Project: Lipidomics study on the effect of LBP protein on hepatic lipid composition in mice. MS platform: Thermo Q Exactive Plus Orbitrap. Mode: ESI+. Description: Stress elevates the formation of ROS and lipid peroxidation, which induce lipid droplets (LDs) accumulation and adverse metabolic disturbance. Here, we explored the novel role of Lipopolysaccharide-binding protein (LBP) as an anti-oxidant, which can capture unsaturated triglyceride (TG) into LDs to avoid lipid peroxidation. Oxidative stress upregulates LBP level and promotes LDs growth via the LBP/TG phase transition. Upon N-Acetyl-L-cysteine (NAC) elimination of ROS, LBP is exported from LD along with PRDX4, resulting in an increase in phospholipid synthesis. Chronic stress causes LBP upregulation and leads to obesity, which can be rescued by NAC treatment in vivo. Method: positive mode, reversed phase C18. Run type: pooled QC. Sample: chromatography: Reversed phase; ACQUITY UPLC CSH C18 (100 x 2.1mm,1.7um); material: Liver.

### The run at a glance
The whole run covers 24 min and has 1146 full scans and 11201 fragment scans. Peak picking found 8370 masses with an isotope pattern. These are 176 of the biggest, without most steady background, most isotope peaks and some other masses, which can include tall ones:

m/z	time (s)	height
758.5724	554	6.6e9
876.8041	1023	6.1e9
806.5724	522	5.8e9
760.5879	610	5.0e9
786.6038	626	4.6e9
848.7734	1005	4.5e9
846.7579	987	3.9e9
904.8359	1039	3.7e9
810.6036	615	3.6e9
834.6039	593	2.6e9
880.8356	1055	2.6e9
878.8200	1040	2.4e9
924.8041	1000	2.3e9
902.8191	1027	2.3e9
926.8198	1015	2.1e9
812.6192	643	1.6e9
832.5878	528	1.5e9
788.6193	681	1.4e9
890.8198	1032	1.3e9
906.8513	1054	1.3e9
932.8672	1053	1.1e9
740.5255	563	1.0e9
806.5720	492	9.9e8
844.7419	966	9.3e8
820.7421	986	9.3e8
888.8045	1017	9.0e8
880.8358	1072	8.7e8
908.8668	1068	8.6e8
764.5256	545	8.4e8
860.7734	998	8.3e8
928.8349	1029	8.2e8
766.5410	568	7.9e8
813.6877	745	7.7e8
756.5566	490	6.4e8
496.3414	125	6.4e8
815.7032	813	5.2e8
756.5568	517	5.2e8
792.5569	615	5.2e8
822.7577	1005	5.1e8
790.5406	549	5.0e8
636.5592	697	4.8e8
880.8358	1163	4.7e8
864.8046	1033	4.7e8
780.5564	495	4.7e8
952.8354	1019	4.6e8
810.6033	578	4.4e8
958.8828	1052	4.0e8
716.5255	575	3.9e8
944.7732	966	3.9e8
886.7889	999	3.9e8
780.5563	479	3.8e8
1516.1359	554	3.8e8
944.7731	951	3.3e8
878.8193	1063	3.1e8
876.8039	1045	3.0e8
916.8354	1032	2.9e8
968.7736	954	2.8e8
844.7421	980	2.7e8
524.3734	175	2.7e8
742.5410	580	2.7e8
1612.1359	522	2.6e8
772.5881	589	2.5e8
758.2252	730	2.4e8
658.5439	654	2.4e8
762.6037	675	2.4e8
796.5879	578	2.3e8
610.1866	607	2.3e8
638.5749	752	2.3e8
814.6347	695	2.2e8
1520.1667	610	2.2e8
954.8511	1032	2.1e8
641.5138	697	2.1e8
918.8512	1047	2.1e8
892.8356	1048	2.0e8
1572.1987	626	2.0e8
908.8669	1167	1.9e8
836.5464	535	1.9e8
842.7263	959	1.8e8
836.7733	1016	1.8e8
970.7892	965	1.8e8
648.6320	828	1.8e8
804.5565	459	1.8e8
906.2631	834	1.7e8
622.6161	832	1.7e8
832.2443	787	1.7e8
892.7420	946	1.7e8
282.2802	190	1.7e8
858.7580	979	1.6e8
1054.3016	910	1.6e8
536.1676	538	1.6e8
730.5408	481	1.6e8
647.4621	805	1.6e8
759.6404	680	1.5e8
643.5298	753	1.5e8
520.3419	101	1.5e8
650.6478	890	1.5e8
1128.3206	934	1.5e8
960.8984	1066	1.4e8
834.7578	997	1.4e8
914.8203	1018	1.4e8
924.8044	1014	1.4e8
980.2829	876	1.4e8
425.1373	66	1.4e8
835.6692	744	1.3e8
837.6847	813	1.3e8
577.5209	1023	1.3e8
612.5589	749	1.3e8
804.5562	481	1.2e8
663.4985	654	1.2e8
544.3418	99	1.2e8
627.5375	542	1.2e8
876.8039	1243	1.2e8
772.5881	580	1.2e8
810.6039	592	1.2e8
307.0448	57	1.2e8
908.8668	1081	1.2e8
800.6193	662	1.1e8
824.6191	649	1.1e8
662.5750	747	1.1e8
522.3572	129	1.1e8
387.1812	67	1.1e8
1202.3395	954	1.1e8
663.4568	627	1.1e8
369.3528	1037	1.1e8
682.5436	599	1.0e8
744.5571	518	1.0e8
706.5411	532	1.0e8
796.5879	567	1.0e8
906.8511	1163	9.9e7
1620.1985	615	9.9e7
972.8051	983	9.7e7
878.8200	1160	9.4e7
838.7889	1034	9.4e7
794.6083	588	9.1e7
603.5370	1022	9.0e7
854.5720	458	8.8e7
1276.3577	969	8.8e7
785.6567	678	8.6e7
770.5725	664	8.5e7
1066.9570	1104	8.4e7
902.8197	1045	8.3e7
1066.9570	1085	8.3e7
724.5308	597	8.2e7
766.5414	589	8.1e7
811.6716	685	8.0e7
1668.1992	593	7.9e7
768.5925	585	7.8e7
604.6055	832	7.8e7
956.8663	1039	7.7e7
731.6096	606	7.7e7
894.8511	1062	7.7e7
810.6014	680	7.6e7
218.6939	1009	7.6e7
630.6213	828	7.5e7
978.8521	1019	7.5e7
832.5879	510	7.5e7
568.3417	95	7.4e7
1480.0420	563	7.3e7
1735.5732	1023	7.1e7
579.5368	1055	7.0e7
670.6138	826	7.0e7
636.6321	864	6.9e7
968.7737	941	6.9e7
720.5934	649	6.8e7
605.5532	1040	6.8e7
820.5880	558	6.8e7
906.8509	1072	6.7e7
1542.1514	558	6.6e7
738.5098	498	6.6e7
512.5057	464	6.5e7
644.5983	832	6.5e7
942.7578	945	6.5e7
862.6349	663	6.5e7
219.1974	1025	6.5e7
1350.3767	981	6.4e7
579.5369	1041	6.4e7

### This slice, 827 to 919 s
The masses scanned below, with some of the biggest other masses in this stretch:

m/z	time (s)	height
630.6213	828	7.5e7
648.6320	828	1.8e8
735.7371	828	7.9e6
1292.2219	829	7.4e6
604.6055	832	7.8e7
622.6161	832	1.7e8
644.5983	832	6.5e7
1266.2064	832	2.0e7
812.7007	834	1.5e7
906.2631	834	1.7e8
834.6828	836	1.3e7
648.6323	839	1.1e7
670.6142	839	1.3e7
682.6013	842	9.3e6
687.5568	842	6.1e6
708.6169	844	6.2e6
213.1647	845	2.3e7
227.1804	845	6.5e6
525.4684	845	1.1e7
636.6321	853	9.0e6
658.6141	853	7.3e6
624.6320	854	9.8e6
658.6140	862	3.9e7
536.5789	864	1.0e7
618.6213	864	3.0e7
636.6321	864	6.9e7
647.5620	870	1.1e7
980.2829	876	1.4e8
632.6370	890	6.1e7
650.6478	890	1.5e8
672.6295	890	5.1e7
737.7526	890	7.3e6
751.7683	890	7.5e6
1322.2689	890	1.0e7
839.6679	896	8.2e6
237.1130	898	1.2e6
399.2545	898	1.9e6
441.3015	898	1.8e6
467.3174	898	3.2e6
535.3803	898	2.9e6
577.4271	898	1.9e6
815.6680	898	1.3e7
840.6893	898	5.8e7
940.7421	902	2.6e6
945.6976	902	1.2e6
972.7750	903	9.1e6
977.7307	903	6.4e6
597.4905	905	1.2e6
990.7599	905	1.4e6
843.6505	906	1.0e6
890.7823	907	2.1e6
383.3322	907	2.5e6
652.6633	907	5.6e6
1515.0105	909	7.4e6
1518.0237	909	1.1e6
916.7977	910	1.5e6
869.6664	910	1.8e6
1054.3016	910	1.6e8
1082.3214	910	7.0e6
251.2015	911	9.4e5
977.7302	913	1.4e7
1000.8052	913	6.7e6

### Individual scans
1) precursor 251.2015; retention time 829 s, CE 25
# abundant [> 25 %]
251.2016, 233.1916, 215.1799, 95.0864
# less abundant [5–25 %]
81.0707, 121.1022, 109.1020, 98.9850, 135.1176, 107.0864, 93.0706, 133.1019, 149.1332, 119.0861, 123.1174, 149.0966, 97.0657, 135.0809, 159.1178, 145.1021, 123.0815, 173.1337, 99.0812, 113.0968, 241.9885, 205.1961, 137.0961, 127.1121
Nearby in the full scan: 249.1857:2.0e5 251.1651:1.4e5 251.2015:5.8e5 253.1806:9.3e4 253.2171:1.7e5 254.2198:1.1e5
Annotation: The ion is C16H27O2+. Estimated probability 1.00.
Assigned peaks:
  m/z 81.0707 C6H9+
  m/z 93.0706 C7H9+
  m/z 95.0864 C7H11+
  m/z 97.0657 C6H9O+
  m/z 99.0812 C6H11O+
  m/z 107.0864 C8H11+
  m/z 109.1020 C8H13+
  m/z 113.0968 C7H13O+
  m/z 119.0861 C9H11+
  m/z 121.1022 C9H13+
  m/z 123.0815 C8H11O+
  m/z 123.1174 C9H15+
  m/z 127.1121 C8H15O+
  m/z 133.1019 C10H13+
  m/z 135.0809 C9H11O+
  m/z 135.1176 C10H15+
  m/z 149.0966 C10H13O+
  m/z 149.1332 C11H17+
  m/z 173.1337 C13H17+
  m/z 205.1961 C15H25+ (loss of CH2O2)
  m/z 233.1916 C16H25O+ (loss of H2O)
  m/z 251.2016 C16H27O2+ precursor

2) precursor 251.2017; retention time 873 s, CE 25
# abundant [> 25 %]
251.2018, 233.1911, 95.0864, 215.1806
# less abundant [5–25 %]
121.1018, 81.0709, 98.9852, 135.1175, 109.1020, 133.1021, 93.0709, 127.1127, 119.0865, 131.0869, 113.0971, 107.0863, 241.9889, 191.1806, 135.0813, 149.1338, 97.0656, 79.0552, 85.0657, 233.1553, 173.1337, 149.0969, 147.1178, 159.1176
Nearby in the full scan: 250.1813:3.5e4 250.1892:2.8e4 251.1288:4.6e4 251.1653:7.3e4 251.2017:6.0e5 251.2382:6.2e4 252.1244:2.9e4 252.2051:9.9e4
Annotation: The ion is C16H27O2+. Estimated probability 1.00.
Assigned peaks:
  m/z 79.0552 C6H7+
  m/z 81.0709 C6H9+
  m/z 85.0657 C5H9O+
  m/z 93.0709 C7H9+
  m/z 95.0864 C7H11+
  m/z 97.0656 C6H9O+
  m/z 107.0863 C8H11+
  m/z 109.1020 C8H13+
  m/z 113.0971 C7H13O+
  m/z 119.0865 C9H11+
  m/z 121.1018 C9H13+
  m/z 127.1127 C8H15O+
  m/z 131.0869 C10H11+
  m/z 133.1021 C10H13+
  m/z 135.0813 C9H11O+
  m/z 135.1175 C10H15+
  m/z 147.1178 C11H15+
  m/z 149.0969 C10H13O+
  m/z 149.1338 C11H17+
  m/z 173.1337 C13H17+
  m/z 191.1806 C14H23+ (loss of C2H4O2)
  m/z 215.1806 C16H23+ (loss of 2 H2O)
  m/z 233.1911 C16H25O+ (loss of H2O)
  m/z 251.2018 C16H27O2+ precursor

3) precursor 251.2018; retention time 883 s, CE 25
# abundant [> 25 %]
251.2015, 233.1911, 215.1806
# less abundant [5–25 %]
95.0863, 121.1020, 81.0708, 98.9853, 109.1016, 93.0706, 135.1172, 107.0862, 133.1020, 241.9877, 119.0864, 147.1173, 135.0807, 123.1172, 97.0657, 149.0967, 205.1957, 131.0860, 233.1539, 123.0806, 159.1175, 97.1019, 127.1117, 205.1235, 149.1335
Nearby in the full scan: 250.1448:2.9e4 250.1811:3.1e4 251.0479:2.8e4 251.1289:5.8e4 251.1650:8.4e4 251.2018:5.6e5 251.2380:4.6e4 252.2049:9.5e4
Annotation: The ion is C16H27O2+. Estimated probability 1.00.
Assigned peaks:
  m/z 81.0708 C6H9+
  m/z 93.0706 C7H9+
  m/z 95.0863 C7H11+
  m/z 97.0657 C6H9O+
  m/z 97.1019 C7H13+
  m/z 107.0862 C8H11+
  m/z 109.1016 C8H13+
  m/z 119.0864 C9H11+
  m/z 121.1020 C9H13+
  m/z 123.0806 C8H11O+
  m/z 123.1172 C9H15+
  m/z 131.0860 C10H11+
  m/z 133.1020 C10H13+
  m/z 135.0807 C9H11O+
  m/z 135.1172 C10H15+
  m/z 147.1173 C11H15+
  m/z 149.0967 C10H13O+
  m/z 149.1335 C11H17+
  m/z 215.1806 C16H23+ (loss of 2 H2O)
  m/z 233.1911 C16H25O+ (loss of H2O)
  m/z 251.2015 C16H27O2+ precursor

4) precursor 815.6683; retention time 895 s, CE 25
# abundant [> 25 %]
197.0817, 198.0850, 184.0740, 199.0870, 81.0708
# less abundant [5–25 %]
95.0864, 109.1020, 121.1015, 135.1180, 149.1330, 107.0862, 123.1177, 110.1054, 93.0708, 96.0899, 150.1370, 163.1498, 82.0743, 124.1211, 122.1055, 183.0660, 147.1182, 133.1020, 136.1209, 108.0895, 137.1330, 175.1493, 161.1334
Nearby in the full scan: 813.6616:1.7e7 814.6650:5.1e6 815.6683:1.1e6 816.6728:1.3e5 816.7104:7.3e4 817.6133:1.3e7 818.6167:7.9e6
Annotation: Small ions: 163.1498 C12H19+, 161.1334 C12H17+, 149.1330 C11H17+, 147.1182 C11H15+, 137.1330 C10H17+, 135.1180 C10H15+, 133.1020 C10H13+, 123.1177 C9H15+, 121.1015 C9H13+, 109.1020 C8H13+, 107.0862 C8H11+, 95.0864 C7H11+, 93.0708 C7H9+, 81.0708 C6H9+. No confident formula. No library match.

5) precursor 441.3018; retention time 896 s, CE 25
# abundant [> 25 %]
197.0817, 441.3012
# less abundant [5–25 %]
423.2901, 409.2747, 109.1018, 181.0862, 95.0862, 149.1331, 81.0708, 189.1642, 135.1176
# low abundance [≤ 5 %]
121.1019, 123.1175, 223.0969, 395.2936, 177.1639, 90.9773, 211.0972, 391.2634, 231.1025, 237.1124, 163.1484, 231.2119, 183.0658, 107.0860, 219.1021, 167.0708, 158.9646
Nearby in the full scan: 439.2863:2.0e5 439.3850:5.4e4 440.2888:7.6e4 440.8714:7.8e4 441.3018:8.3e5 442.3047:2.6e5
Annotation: Tentative composition C28H41O4+. Estimated probability 0.89.
Assigned peaks:
  m/z 81.0708 C6H9+
  m/z 95.0862 C7H11+
  m/z 109.1018 C8H13+
  m/z 121.1019 C9H13+
  m/z 123.1175 C9H15+
  m/z 135.1176 C10H15+
  m/z 149.1331 C11H17+
  m/z 197.0817 C10H13O4+
  m/z 231.1025 C14H15O3+
  m/z 441.3012 C28H41O4+ precursor

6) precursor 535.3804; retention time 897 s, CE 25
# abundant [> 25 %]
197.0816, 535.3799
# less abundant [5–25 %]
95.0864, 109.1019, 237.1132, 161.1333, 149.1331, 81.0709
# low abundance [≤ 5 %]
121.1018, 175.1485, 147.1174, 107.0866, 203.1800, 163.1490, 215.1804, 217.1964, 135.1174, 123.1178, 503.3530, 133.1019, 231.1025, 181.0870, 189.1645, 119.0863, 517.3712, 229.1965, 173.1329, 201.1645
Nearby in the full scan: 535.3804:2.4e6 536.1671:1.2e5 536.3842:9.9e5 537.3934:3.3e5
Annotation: Tentative composition C35H51O4+. Estimated probability 0.69.
Assigned peaks:
  m/z 81.0709 C6H9+
  m/z 95.0864 C7H11+
  m/z 107.0866 C8H11+
  m/z 109.1019 C8H13+
  m/z 121.1018 C9H13+
  m/z 147.1174 C11H15+
  m/z 149.1331 C11H17+
  m/z 161.1333 C12H17+
  m/z 163.1490 C12H19+
  m/z 197.0816 C10H13O4+
  m/z 237.1132 C13H17O4+
  m/z 535.3799 C35H51O4+ precursor

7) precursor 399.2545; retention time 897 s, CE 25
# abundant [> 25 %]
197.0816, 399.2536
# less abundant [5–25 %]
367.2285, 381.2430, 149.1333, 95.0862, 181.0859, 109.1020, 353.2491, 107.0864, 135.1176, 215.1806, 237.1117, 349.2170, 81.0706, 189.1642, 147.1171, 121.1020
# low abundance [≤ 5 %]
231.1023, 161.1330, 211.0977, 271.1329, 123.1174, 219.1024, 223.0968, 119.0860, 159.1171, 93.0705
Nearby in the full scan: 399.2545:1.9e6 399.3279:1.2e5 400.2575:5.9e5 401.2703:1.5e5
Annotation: The ion is C25H35O4+. Estimated probability 0.98.
Assigned peaks:
  m/z 81.0706 C6H9+
  m/z 95.0862 C7H11+
  m/z 107.0864 C8H11+
  m/z 109.1020 C8H13+
  m/z 121.1020 C9H13+
  m/z 123.1174 C9H15+
  m/z 135.1176 C10H15+
  m/z 147.1171 C11H15+
  m/z 149.1333 C11H17+
  m/z 161.1330 C12H17+
  m/z 197.0816 C10H13O4+
  m/z 211.0977 C11H15O4+
  m/z 215.1806 C16H23+
  m/z 219.1024 C13H15O3+
  m/z 353.2491 C24H33O2+ (loss of CH2O2)
  m/z 367.2285 C24H31O3+ (loss of CH4O)
  m/z 399.2536 C25H35O4+ precursor

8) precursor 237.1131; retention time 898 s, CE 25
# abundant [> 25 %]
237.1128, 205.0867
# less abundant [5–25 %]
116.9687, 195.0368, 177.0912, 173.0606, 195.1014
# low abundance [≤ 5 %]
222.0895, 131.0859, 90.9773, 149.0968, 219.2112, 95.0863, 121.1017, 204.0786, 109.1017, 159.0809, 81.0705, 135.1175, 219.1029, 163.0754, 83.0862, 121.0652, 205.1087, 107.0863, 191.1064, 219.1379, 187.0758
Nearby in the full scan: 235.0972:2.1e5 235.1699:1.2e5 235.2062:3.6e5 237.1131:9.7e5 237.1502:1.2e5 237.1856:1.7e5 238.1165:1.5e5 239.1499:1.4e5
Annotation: The ion is C13H17O4+. Estimated probability 1.00.
Assigned peaks:
  m/z 81.0705 C6H9+
  m/z 83.0862 C6H11+
  m/z 95.0863 C7H11+
  m/z 107.0863 C8H11+
  m/z 109.1017 C8H13+
  m/z 121.0652 C8H9O+
  m/z 121.1017 C9H13+
  m/z 131.0859 C10H11+
  m/z 135.1175 C10H15+
  m/z 149.0968 C10H13O+ (loss of C3H4O3)
  m/z 159.0809 C11H11O+ (loss of C2H6O3)
  m/z 173.0606 C11H9O2+
  m/z 205.0867 C12H13O3+ (loss of CH4O)
  m/z 219.1029 C13H15O3+ (loss of H2O)
  m/z 237.1128 C13H17O4+ precursor

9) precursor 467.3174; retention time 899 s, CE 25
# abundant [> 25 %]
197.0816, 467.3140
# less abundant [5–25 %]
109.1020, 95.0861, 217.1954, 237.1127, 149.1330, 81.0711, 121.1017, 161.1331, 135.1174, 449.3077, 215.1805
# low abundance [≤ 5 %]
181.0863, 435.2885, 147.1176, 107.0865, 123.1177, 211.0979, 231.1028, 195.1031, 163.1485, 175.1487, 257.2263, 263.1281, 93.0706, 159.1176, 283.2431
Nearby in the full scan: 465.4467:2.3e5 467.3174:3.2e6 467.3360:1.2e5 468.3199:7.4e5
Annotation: The ion is C30H43O4+. Estimated probability 0.90.
Assigned peaks:
  m/z 81.0711 C6H9+
  m/z 95.0861 C7H11+
  m/z 107.0865 C8H11+
  m/z 109.1020 C8H13+
  m/z 121.1017 C9H13+
  m/z 123.1177 C9H15+
  m/z 135.1174 C10H15+
  m/z 147.1176 C11H15+
  m/z 149.1330 C11H17+
  m/z 161.1331 C12H17+
  m/z 195.1031 C11H15O3+
  m/z 197.0816 C10H13O4+
  m/z 211.0979 C11H15O4+
  m/z 215.1805 C16H23+
  m/z 231.1028 C14H15O3+
  m/z 449.3077 C30H41O3+ (loss of H2O)
  m/z 467.3140 C30H43O4+ precursor

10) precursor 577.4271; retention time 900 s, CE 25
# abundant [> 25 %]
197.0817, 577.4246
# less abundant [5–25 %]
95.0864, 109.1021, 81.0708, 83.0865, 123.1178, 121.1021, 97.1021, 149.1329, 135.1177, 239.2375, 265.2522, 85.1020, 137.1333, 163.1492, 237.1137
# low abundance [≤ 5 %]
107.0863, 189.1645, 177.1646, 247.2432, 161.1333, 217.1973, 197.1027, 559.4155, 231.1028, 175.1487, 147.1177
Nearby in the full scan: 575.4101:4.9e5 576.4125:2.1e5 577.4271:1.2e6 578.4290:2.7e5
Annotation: The ion is C38H57O4+. Estimated probability 0.96. Class: Prenol lipids.
Assigned peaks:
  m/z 81.0708 C6H9+
  m/z 83.0865 C6H11+
  m/z 85.1020 C6H13+
  m/z 95.0864 C7H11+
  m/z 97.1021 C7H13+
  m/z 107.0863 C8H11+
  m/z 109.1021 C8H13+
  m/z 121.1021 C9H13+
  m/z 123.1178 C9H15+
  m/z 135.1177 C10H15+
  m/z 137.1333 C10H17+
  m/z 149.1329 C11H17+
  m/z 161.1333 C12H17+
  m/z 163.1492 C12H19+
  m/z 177.1646 C13H21+
  m/z 189.1645 C14H21+
  m/z 197.0817 C10H13O4+
  m/z 237.1137 C13H17O4+
  m/z 247.2432 C18H31+
  m/z 577.4246 C38H57O4+ precursor

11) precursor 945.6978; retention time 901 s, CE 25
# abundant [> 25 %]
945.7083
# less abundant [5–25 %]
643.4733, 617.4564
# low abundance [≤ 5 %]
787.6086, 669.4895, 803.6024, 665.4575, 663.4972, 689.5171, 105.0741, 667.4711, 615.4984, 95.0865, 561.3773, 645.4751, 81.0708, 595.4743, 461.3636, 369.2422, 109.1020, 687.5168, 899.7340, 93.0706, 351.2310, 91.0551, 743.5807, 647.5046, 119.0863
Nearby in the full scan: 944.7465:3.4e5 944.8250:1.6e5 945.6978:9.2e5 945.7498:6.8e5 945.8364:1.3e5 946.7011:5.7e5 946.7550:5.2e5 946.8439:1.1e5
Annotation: Tentative composition C61H94NaO6+.
Assigned peaks:
  m/z 81.0708 C6H9+
  m/z 91.0551 C7H7+
  m/z 93.0706 C7H9+
  m/z 95.0865 C7H11+
  m/z 109.1020 C8H13+
  m/z 119.0863 C9H11+
  m/z 351.2310 C22H32NaO2+
  m/z 369.2422 C22H34NaO3+
  m/z 461.3636 C27H50NaO4+
  m/z 617.4564 C39H62NaO4+
  m/z 643.4733 C41H64NaO4+
  m/z 647.5046 C41H68NaO4+
  m/z 665.4575 C43H62NaO4+
  m/z 669.4895 C43H66NaO4+
  m/z 945.7083 C61H94NaO6+ precursor

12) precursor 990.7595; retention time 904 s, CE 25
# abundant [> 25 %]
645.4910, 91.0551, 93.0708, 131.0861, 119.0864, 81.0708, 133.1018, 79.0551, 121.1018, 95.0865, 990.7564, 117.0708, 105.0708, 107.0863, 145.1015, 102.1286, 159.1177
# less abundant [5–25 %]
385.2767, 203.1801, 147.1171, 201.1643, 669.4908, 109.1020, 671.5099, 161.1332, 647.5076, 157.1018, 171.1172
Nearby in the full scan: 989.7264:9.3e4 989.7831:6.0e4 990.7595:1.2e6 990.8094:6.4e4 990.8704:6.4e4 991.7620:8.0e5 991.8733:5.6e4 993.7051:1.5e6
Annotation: The ion is C65H100NO6+. Estimated probability 0.99. Class: Glycerolipids.
Assigned peaks:
  m/z 79.0551 C6H7+
  m/z 81.0708 C6H9+
  m/z 91.0551 C7H7+
  m/z 93.0708 C7H9+
  m/z 95.0865 C7H11+
  m/z 105.0708 C8H9+
  m/z 107.0863 C8H11+
  m/z 109.1020 C8H13+
  m/z 117.0708 C9H9+
  m/z 119.0864 C9H11+
  m/z 121.1018 C9H13+
  m/z 131.0861 C10H11+
  m/z 133.1018 C10H13+
  m/z 145.1015 C11H13+
  m/z 147.1171 C11H15+
  m/z 157.1018 C12H13+
  m/z 159.1177 C12H15+
  m/z 161.1332 C12H17+
  m/z 203.1801 C15H23+
  m/z 385.2767 C25H37O3+
  m/z 645.4910 C43H65O4+
  m/z 647.5076 C43H67O4+
  m/z 669.4908 C45H65O4+
  m/z 671.5099 C45H67O4+
  m/z 990.7564 C65H100NO6+ precursor

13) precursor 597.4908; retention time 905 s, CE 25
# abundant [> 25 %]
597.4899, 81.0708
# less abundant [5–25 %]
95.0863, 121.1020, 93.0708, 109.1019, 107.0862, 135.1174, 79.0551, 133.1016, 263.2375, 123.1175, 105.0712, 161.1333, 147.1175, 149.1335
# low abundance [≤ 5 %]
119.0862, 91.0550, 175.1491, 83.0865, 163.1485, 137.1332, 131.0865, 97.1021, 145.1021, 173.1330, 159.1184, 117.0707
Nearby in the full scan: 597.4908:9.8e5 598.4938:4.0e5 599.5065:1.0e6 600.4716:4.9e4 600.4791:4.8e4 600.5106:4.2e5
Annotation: The ion is C39H65O4+. Estimated probability 1.00. Class: Glycerolipids.
Assigned peaks:
  m/z 79.0551 C6H7+
  m/z 81.0708 C6H9+
  m/z 83.0865 C6H11+
  m/z 91.0550 C7H7+
  m/z 93.0708 C7H9+
  m/z 95.0863 C7H11+
  m/z 97.1021 C7H13+
  m/z 105.0712 C8H9+
  m/z 107.0862 C8H11+
  m/z 109.1019 C8H13+
  m/z 117.0707 C9H9+
  m/z 119.0862 C9H11+
  m/z 121.1020 C9H13+
  m/z 123.1175 C9H15+
  m/z 131.0865 C10H11+
  m/z 133.1016 C10H13+
  m/z 135.1174 C10H15+
  m/z 137.1332 C10H17+
  m/z 145.1021 C11H13+
  m/z 147.1175 C11H15+
  m/z 149.1335 C11H17+
  m/z 159.1184 C12H15+
  m/z 161.1333 C12H17+
  m/z 163.1485 C12H19+
  m/z 173.1330 C13H17+
  m/z 175.1491 C13H19+
  m/z 597.4899 C39H65O4+ precursor

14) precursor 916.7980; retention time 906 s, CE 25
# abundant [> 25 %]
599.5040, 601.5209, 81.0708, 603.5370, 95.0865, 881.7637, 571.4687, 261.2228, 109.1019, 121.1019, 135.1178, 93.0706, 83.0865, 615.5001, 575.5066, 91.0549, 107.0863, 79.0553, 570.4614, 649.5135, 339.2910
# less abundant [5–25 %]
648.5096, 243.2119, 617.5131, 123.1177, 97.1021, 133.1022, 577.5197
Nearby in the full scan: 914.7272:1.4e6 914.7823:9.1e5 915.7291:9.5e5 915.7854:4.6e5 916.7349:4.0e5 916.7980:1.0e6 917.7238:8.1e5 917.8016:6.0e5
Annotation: Tentative composition C57H106NO7+. Estimated probability 0.86.
Assigned peaks:
  m/z 79.0553 C6H7+
  m/z 81.0708 C6H9+
  m/z 83.0865 C6H11+
  m/z 91.0549 C7H7+
  m/z 93.0706 C7H9+
  m/z 95.0865 C7H11+
  m/z 97.1021 C7H13+
  m/z 107.0863 C8H11+
  m/z 109.1019 C8H13+
  m/z 121.1019 C9H13+
  m/z 123.1177 C9H15+
  m/z 133.1022 C10H13+
  m/z 135.1178 C10H15+
  m/z 243.2119 C18H27+
  m/z 261.2228 C18H29O+
  m/z 339.2910 C21H39O3+
  m/z 575.5066 C37H67O4+
  m/z 603.5370 C39H71O4+
  m/z 881.7637 C57H101O6+ (loss of H2O + NH3)

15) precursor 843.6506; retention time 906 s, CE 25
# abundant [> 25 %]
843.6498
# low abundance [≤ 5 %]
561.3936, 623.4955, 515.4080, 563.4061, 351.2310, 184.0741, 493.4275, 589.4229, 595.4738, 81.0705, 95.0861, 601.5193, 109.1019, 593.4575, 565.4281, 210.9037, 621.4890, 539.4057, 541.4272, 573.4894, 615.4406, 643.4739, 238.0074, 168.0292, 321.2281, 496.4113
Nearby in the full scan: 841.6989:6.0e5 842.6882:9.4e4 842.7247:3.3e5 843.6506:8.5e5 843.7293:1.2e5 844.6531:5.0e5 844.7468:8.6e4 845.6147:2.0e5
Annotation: Small ions: 109.1019 C8H13+, 95.0861 C7H11+, 81.0705 C6H9+. No confident formula. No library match.

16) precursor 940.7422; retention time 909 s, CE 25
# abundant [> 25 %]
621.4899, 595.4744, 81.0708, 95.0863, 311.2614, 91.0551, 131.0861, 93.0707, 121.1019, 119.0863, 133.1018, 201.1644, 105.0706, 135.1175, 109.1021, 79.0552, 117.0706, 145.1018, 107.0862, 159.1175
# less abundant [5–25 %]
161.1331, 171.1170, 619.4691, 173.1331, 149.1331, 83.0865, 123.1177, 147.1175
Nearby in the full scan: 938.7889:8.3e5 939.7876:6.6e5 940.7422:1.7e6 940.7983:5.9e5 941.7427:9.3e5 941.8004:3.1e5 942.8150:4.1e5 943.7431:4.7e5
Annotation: The ion is C61H98NO6+. Estimated probability 1.00. Class: Glycerolipids.
Assigned peaks:
  m/z 79.0552 C6H7+
  m/z 81.0708 C6H9+
  m/z 83.0865 C6H11+
  m/z 91.0551 C7H7+
  m/z 93.0707 C7H9+
  m/z 95.0863 C7H11+
  m/z 105.0706 C8H9+
  m/z 107.0862 C8H11+
  m/z 109.1021 C8H13+
  m/z 117.0706 C9H9+
  m/z 119.0863 C9H11+
  m/z 121.1019 C9H13+
  m/z 123.1177 C9H15+
  m/z 131.0861 C10H11+
  m/z 133.1018 C10H13+
  m/z 135.1175 C10H15+
  m/z 145.1018 C11H13+
  m/z 147.1175 C11H15+
  m/z 149.1331 C11H17+
  m/z 159.1175 C12H15+
  m/z 161.1331 C12H17+
  m/z 173.1331 C13H17+
  m/z 311.2614 C19H35O3+
  m/z 595.4744 C39H63O4+

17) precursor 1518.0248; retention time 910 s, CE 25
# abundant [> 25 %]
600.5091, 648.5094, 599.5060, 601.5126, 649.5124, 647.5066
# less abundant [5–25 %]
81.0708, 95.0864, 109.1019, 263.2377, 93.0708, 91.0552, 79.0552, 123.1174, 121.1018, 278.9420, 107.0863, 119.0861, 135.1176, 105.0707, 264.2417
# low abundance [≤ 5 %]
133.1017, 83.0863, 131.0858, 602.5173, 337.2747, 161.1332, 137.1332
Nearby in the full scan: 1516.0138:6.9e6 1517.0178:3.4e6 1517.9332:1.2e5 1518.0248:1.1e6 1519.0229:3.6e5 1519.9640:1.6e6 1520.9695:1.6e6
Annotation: Tentative composition C85H148NO17P2+. The selected precursor is its M+1 isotope peak.

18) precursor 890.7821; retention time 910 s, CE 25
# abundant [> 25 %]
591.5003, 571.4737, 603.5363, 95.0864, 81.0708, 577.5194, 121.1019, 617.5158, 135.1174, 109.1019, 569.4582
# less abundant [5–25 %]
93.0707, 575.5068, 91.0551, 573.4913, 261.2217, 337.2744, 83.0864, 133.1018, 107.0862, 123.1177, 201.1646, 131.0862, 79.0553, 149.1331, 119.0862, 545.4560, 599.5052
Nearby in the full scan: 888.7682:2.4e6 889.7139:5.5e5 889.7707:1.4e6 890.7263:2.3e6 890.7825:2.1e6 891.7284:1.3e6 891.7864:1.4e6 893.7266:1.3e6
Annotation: The ion is C55H104NO7+. Estimated probability 0.94. Class: Glycerolipids. A better scan would help confirm this. The spectrum may be mixed.
Assigned peaks:
  m/z 79.0553 C6H7+
  m/z 81.0708 C6H9+
  m/z 83.0864 C6H11+
  m/z 91.0551 C7H7+
  m/z 93.0707 C7H9+
  m/z 95.0864 C7H11+
  m/z 107.0862 C8H11+
  m/z 109.1019 C8H13+
  m/z 119.0862 C9H11+
  m/z 121.1019 C9H13+
  m/z 123.1177 C9H15+
  m/z 131.0862 C10H11+
  m/z 133.1018 C10H13+
  m/z 135.1174 C10H15+
  m/z 149.1331 C11H17+
  m/z 201.1646 C15H21+
  m/z 573.4913 C37H65O4+
  m/z 575.5068 C37H67O4+

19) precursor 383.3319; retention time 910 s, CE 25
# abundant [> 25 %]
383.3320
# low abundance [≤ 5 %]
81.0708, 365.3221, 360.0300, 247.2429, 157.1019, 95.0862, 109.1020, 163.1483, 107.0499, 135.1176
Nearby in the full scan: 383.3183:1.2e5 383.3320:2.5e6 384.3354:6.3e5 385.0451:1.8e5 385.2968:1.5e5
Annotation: [M+H]+ of C27H42O; best candidate, uncertain: 3,5-cholestadien-7-one, CC(C)CCCC(C)C1CCC2C3C(=O)C=C4C=CCCC4(C)C3CCC12C. Estimated probability 0.51. Class: Steroids and steroid derivatives.
Assigned peaks:
  m/z 81.0708 C6H9+
  m/z 95.0862 C7H11+
  m/z 107.0499 C7H7O+
  m/z 109.1020 C8H13+
  m/z 135.1176 C10H15+
  m/z 157.1019 C12H13+
  m/z 247.2429 C18H31+
  m/z 365.3221 C27H41+ (loss of H2O)
  m/z 383.3320 C27H43O+ precursor
Chance of each structure:
  3,5-cholestadien-7-one, CC(C)CCCC(C)C1CCC2C3C(=O)C=C4C=CCCC4(C)C3CCC12C as [M+H]+: 0.51
  CC(C)CCCC(C)C1CCC2C3=CC=C4CC(=O)CCC4(C)C3CCC21C as [M+H]+: 0.13
  7-Oxocholesterol, CC(C)CCCC(C)C1CCC2C3C(=O)C=C4CC(O)CCC4(C)C3CCC12C as [M+H-H2O]+: 0.04
  CC(C)CCCC(C)C1CCC2C3C(C=O)=C4C=CCCC4(C)C3CCC12C as [M+H]+: 0.04
  none of these: 0.28

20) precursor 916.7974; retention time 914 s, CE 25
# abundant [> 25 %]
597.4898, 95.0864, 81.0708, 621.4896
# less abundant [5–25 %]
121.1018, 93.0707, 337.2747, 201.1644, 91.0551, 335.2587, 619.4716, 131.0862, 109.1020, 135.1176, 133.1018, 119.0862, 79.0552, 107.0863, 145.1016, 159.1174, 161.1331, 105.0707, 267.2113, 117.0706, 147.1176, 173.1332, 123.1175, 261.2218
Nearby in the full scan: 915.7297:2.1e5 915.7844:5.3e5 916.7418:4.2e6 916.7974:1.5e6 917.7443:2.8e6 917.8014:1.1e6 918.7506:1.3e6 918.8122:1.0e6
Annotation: Tentative composition C57H106NO7+. Estimated probability 0.74. The spectrum may be mixed.
Assigned peaks:
  m/z 79.0552 C6H7+
  m/z 81.0708 C6H9+
  m/z 91.0551 C7H7+
  m/z 93.0707 C7H9+
  m/z 95.0864 C7H11+
  m/z 105.0707 C8H9+
  m/z 107.0863 C8H11+
  m/z 109.1020 C8H13+
  m/z 117.0706 C9H9+
  m/z 119.0862 C9H11+
  m/z 121.1018 C9H13+
  m/z 123.1175 C9H15+
  m/z 131.0862 C10H11+
  m/z 133.1018 C10H13+
  m/z 135.1176 C10H15+
  m/z 145.1016 C11H13+
  m/z 147.1176 C11H15+
  m/z 159.1174 C12H15+
  m/z 161.1331 C12H17+
  m/z 173.1332 C13H17+
  m/z 201.1644 C15H21+

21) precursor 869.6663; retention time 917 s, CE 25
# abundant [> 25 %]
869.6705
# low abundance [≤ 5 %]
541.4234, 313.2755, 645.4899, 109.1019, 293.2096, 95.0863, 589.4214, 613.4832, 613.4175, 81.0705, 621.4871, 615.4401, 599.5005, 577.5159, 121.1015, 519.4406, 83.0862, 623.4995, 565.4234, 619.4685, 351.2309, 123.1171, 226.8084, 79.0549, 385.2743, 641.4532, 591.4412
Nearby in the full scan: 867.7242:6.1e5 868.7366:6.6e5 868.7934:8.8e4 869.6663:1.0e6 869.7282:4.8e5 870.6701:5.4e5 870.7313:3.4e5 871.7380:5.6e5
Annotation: Tentative composition C55H90NaO6+. Estimated probability 0.86. Class: Glycerolipids.
Assigned peaks:
  m/z 79.0549 C6H7+
  m/z 81.0705 C6H9+
  m/z 83.0862 C6H11+
  m/z 95.0863 C7H11+
  m/z 109.1019 C8H13+
  m/z 121.1015 C9H13+
  m/z 123.1171 C9H15+
  m/z 313.2755 C19H37O3+
  m/z 351.2309 C22H32NaO2+
  m/z 385.2743 C23H38NaO3+
  m/z 519.4406 C31H60NaO4+
  m/z 591.4412 C37H60NaO4+
  m/z 613.4832 C37H66NaO5+
  m/z 645.4899 C41H66NaO4+
  m/z 869.6705 C55H90NaO6+ precursor

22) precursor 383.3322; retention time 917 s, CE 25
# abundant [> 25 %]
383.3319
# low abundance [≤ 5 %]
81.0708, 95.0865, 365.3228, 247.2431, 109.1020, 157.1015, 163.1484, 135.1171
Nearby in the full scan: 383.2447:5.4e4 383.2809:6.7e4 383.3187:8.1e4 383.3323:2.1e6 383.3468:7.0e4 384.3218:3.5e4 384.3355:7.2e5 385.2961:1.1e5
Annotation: [M+H]+ of C27H42O; best candidate, uncertain: 3,5-cholestadien-7-one, CC(C)CCCC(C)C1CCC2C3C(=O)C=C4C=CCCC4(C)C3CCC12C. Estimated probability 0.51. Class: Steroids and steroid derivatives.
Assigned peaks:
  m/z 81.0708 C6H9+
  m/z 95.0865 C7H11+
  m/z 109.1020 C8H13+
  m/z 135.1171 C10H15+
  m/z 157.1015 C12H13+
  m/z 247.2431 C18H31+
  m/z 365.3228 C27H41+ (loss of H2O)
  m/z 383.3319 C27H43O+ precursor
Chance of each structure:
  3,5-cholestadien-7-one, CC(C)CCCC(C)C1CCC2C3C(=O)C=C4C=CCCC4(C)C3CCC12C as [M+H]+: 0.51
  CC(C)CCCC(C)C1CCC2C3=CC=C4CC(=O)CCC4(C)C3CCC21C as [M+H]+: 0.13
  7-Oxocholesterol, CC(C)CCCC(C)C1CCC2C3C(=O)C=C4CC(O)CCC4(C)C3CCC12C as [M+H-H2O]+: 0.04
  CC(C)CCCC(C)C1CCC2C3C(C=O)=C4C=CCCC4(C)C3CCC12C as [M+H]+: 0.04
  none of these: 0.28

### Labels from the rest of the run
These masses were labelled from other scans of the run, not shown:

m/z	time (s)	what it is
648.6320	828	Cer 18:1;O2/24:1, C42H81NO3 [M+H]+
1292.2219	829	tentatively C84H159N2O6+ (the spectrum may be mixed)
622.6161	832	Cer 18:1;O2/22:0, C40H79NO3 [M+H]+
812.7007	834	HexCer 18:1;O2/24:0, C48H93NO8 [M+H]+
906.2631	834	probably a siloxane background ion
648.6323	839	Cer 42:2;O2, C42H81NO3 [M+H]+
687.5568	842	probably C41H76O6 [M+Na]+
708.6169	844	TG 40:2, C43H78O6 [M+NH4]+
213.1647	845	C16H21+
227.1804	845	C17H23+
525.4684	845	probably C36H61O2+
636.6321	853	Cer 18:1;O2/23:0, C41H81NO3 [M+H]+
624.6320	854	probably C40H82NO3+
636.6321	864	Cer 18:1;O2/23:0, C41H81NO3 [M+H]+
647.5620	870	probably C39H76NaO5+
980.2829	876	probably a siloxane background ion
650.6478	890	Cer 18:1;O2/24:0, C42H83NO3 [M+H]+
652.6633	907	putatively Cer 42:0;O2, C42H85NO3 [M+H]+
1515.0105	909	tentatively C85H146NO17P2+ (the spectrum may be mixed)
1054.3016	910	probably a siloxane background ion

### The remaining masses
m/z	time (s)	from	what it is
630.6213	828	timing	probably [M+H-H2O]+ of the molecule that gives 648.6320 (Cer 18:1;O2/24:1)
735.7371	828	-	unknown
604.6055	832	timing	probably [M+H-H2O]+ of the molecule that gives 622.6161 (Cer 18:1;O2/22:0)
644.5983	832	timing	probably [M+Na]+ of the molecule that gives 622.6161 (Cer 18:1;O2/22:0)
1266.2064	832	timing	probably [2M+Na]+ of the molecule that gives 622.6161 (Cer 18:1;O2/22:0)
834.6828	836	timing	probably [M+Na]+ of the molecule that gives 812.7007 (HexCer 18:1;O2/24:0)
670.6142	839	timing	probably [M+Na]+ of the molecule that gives 648.6323 (Cer 42:2;O2)
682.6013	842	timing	probably [M+NH4]+ of the molecule that gives 687.5568 (C41H76O6)
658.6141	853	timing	probably [M+Na]+ of the molecule that gives 636.6321 (Cer 18:1;O2/23:0)
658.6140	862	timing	probably [M+Na]+ of the molecule that gives 636.6321 (Cer 18:1;O2/23:0)
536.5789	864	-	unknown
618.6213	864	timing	probably [M+H-H2O]+ of the molecule that gives 636.6321 (Cer 18:1;O2/23:0)
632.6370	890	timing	probably [M+H-H2O]+ of the molecule that gives 650.6478 (Cer 18:1;O2/24:0)
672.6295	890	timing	probably [M+Na]+ of the molecule that gives 650.6478 (Cer 18:1;O2/24:0)
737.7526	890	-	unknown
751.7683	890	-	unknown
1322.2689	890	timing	probably [2M+Na]+ of the molecule that gives 650.6478 (Cer 18:1;O2/24:0)
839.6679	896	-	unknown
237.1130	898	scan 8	C13H17O4+
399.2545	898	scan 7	C25H35O4+
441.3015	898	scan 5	tentatively C28H41O4+
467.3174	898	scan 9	C30H43O4+
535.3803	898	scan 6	tentatively C35H51O4+
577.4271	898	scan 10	C38H57O4+
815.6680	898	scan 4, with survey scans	probably an isotope peak of 812.6584
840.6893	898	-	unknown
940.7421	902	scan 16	C61H98NO6+
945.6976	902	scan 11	tentatively C61H94NaO6+
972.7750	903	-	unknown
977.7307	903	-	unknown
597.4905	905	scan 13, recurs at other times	C39H65O4+ (perhaps background, or a peak's tail)
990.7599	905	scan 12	C65H100NO6+
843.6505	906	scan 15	unknown
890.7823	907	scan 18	probably C55H104NO7+ (the spectrum may be mixed)
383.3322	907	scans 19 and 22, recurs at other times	tentatively 3,5-cholestadien-7-one, C27H42O [M+H]+ (perhaps background, or a peak's tail)
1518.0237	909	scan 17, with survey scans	probably an isotope peak of 1515.0105
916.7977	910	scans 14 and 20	tentatively C57H106NO7+
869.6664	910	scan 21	tentatively C55H90NaO6+
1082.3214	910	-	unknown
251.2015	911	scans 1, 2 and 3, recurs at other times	C16H27O2+ (perhaps background, or a peak's tail)
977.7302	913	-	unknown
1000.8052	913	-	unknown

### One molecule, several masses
- At 828 s, 2 masses probably come from one molecule, Cer 18:1;O2/24:1 (C42H81NO3): 648.6320 [M+H]+ and 630.6213 [M+H-H2O]+.
- At 832 s, 4 masses probably come from one molecule, Cer 18:1;O2/22:0 (C40H79NO3): 622.6161 [M+H]+, 644.5983 [M+Na]+, 604.6055 [M+H-H2O]+ and 1266.2064 [2M+Na]+.
- At 834 s, 2 masses probably come from one molecule, HexCer 18:1;O2/24:0 (C48H93NO8): 812.7007 [M+H]+ and 834.6828 [M+Na]+.
- At 839 s, 2 masses probably come from one molecule, Cer 42:2;O2 (C42H81NO3): 648.6323 [M+H]+ and 670.6142 [M+Na]+.
- At 842 s, 2 masses probably come from one molecule, C41H76O6: 687.5568 [M+Na]+ and 682.6013 [M+NH4]+.
- At 853 s, 2 masses probably come from one molecule, Cer 18:1;O2/23:0 (C41H81NO3): 636.6321 [M+H]+ and 658.6141 [M+Na]+.
- At 864 s, 3 masses probably come from one molecule, Cer 18:1;O2/23:0 (C41H81NO3): 636.6321 [M+H]+, 658.6140 [M+Na]+ and 618.6213 [M+H-H2O]+.
- At 890 s, 4 masses probably come from one molecule, Cer 18:1;O2/24:0 (C42H83NO3): 650.6478 [M+H]+, 672.6295 [M+Na]+, 632.6370 [M+H-H2O]+ and 1322.2689 [2M+Na]+.